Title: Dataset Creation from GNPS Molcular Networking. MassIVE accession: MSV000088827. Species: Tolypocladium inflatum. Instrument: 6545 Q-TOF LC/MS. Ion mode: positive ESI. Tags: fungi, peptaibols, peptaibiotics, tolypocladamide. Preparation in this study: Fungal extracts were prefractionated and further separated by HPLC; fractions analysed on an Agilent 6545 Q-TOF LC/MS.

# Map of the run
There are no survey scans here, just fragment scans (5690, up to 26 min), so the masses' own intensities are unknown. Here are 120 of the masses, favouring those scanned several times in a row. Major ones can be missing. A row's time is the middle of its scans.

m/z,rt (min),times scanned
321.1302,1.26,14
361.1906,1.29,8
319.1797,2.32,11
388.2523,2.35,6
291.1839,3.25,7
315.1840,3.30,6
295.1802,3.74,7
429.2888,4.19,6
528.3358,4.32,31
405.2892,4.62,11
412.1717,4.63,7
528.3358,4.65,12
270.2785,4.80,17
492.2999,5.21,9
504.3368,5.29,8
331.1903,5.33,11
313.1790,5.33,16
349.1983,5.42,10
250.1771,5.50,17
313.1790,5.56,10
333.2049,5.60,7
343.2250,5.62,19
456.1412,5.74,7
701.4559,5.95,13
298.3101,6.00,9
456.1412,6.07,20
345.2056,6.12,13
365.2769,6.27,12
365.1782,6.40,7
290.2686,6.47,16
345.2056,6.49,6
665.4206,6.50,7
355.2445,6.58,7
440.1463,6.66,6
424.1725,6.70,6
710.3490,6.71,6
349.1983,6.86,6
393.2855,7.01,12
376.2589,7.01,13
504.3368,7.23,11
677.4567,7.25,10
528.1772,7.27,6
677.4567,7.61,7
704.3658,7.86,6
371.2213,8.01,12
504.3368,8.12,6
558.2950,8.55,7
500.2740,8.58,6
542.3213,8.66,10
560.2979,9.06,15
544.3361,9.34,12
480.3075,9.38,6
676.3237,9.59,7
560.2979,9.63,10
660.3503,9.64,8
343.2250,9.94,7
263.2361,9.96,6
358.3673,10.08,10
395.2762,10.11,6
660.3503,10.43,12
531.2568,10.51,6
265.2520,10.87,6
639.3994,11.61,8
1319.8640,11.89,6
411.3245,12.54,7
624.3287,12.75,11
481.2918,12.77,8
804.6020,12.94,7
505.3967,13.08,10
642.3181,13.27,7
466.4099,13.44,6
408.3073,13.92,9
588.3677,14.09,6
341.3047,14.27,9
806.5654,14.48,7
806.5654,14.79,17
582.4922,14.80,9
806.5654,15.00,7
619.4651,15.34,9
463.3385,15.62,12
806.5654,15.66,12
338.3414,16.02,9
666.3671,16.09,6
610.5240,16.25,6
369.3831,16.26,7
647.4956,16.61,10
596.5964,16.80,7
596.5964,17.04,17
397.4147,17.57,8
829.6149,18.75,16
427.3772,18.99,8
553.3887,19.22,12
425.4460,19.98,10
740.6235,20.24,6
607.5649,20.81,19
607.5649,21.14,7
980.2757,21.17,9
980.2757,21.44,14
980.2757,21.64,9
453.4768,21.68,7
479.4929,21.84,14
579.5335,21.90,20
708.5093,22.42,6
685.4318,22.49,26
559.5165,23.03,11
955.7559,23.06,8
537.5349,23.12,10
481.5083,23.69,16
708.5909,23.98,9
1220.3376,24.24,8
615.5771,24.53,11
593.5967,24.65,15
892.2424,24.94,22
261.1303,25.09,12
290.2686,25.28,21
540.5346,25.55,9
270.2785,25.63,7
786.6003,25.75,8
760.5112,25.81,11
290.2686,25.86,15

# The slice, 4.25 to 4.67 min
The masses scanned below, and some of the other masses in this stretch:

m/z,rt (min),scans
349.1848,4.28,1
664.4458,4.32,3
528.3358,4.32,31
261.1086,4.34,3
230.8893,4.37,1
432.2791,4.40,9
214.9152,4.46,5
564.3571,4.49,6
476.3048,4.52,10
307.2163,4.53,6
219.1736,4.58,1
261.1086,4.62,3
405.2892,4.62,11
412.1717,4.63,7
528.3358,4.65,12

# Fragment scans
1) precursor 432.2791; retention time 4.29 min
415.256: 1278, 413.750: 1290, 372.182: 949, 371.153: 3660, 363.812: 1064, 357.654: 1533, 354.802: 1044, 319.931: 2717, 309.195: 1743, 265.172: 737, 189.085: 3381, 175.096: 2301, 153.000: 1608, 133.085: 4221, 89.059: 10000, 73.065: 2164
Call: Ion formula C18H42NO10+; adduct and structure open. This scan alone may not settle the call.

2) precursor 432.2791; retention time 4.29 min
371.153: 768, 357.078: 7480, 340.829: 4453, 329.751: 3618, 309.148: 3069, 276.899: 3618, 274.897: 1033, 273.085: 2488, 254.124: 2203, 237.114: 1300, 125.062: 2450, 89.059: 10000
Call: Ion formula C18H42NO10+; adduct and structure open. This scan alone may not settle the call. Some main peaks are unassigned, so the spectrum may be mixed.

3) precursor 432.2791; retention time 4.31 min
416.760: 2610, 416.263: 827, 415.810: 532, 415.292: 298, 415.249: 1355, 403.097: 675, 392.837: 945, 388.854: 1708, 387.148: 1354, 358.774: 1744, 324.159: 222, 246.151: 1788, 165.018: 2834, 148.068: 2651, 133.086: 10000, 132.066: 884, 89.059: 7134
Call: [M+NH4]+ of C18H38O10, probably Nonaethylene glycol, OCCOCCOCCOCCOCCOCCOCCOCCOCCO. This scan alone may not settle the call.
Peaks: 89.059 C4H9O2+ from *CCOCCO; 133.086 C6H13O3+ from *CCOCCOCCO; 165.018 C8H5O4+
Structure candidates for C18H38O10 [M+NH4]+, most likely first: Nonaethylene glycol, OCCOCCOCCOCCOCCOCCOCCOCCOCCO, p=0.81; none of these, p=0.19

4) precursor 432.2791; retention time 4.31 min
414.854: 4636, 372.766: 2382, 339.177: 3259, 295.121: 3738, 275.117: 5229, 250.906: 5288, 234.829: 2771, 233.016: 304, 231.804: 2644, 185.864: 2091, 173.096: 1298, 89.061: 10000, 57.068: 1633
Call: Ion formula C18H42NO10+; adduct and structure open. This scan alone may not settle the call. Some main peaks are unassigned, so the spectrum may be mixed.

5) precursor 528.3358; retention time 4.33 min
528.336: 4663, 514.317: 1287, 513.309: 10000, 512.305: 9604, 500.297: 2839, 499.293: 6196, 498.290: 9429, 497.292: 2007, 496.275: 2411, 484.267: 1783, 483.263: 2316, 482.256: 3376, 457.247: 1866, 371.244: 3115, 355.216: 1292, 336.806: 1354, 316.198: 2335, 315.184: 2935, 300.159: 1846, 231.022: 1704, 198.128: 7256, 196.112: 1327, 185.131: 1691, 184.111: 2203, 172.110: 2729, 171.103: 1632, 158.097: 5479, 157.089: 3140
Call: Tentative composition C37H42N3+.

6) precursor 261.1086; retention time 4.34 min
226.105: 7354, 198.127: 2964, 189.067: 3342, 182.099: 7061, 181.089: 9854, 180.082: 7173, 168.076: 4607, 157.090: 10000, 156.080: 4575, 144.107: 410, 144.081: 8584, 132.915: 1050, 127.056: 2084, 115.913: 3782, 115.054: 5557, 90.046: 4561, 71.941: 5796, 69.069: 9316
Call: Fragments with one fitting formula: 168.076 C7H10N3O2+. No formula scored well. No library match.

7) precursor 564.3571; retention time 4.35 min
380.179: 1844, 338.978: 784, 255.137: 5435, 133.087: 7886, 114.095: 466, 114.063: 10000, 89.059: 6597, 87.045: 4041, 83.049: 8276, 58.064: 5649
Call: Tentative composition C24H54NO13+.

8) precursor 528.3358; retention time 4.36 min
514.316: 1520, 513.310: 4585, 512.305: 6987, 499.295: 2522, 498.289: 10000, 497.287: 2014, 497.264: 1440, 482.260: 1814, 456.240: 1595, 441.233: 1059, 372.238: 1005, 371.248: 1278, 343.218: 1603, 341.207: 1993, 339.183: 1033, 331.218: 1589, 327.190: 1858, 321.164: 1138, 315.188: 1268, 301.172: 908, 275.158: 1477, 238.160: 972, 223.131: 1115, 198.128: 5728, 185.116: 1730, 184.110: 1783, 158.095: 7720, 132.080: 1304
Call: Tentative composition C37H42N3+.

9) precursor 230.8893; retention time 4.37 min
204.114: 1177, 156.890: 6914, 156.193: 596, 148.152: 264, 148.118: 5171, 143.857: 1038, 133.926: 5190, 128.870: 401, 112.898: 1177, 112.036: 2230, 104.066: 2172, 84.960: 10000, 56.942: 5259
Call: Reads as inorganic or metal-containing ion. This scan alone may not settle the call.

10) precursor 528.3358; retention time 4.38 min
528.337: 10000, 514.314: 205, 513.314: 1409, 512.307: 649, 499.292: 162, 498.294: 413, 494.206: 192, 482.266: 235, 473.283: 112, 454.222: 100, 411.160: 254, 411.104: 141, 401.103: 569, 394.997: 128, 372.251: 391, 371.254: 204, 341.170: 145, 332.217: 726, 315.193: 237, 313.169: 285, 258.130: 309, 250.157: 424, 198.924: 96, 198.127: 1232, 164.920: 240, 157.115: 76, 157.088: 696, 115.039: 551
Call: Tentative composition C37H42N3+. This scan alone may not settle the call.

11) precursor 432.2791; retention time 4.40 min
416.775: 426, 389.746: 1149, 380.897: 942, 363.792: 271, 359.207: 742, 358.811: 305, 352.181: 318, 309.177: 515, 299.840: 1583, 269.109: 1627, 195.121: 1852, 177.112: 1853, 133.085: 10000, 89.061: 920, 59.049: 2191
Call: Ion formula C18H42NO10+; adduct and structure open. This scan alone may not settle the call.

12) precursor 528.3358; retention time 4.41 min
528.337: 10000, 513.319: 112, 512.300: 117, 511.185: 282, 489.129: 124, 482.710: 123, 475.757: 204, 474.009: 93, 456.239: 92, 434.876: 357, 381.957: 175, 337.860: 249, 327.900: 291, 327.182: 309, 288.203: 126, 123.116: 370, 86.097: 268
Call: Tentative composition C37H42N3+. This scan alone may not settle the call.

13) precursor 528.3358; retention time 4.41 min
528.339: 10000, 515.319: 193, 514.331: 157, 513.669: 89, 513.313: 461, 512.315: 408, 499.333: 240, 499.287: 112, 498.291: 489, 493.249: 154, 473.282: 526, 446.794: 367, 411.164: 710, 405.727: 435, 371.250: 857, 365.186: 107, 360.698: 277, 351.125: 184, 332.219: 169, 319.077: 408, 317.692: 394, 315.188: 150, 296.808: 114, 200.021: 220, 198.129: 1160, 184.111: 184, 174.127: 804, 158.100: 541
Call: Tentative composition C37H42N3+. This scan alone may not settle the call.

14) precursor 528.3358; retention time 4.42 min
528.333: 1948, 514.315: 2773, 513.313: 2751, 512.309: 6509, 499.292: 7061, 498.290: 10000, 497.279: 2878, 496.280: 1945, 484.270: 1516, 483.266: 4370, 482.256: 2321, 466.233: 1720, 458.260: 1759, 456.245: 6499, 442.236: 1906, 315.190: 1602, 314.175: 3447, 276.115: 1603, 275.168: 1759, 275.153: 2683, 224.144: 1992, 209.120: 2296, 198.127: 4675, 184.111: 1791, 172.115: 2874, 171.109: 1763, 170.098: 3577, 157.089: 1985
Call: Tentative composition C37H42N3+.

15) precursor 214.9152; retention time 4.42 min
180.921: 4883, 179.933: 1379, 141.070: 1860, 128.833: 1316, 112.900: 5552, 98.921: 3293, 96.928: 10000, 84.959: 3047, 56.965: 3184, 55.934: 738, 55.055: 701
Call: Reads as inorganic or metal-containing ion.

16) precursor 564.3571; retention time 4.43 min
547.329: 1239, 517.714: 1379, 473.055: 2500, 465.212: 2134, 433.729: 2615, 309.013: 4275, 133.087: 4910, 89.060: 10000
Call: [M+NH4]+ of C24H50O13, probably dodecaethylene glycol, OCCOCCOCCOCCOCCOCCOCCOCCOCCOCCOCCOCCO.

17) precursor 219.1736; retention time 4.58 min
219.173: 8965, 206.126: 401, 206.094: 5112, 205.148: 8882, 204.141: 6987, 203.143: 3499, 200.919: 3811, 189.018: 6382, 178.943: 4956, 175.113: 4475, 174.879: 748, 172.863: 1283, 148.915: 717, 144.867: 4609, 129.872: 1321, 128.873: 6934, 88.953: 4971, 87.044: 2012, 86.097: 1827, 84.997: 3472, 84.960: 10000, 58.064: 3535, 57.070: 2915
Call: Fragments with one fitting formula: 57.070 C4H9+. No formula scored well. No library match.

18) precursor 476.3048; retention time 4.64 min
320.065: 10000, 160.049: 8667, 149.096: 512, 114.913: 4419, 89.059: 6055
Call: Tentative composition C20H46NO11+. Some main peaks are unassigned, so the spectrum may be mixed.

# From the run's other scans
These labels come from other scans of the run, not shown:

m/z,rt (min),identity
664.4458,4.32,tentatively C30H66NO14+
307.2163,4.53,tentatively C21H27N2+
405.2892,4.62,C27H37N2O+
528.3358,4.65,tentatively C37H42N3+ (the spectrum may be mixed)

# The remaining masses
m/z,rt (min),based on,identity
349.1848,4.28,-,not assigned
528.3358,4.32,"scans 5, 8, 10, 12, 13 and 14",tentatively C37H42N3+
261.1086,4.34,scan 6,not assigned
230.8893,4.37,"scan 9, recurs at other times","probably an inorganic or metal-containing ion (perhaps background, or a peak's tail)"
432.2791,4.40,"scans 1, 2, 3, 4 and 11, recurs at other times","likely Nonaethylene glycol, C18H38O10 [M+NH4]+, usually a lab contaminant (perhaps background, or a peak's tail)"
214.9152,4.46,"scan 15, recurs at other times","probably an inorganic or metal-containing ion (perhaps background, or a peak's tail)"
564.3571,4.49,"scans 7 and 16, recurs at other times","likely dodecaethylene glycol, C24H50O13 [M+NH4]+, usually a lab contaminant (perhaps background, or a peak's tail)"
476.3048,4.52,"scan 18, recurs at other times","tentatively C20H46NO11+ (the spectrum may be mixed) (perhaps background, or a peak's tail)"
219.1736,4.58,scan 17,not assigned
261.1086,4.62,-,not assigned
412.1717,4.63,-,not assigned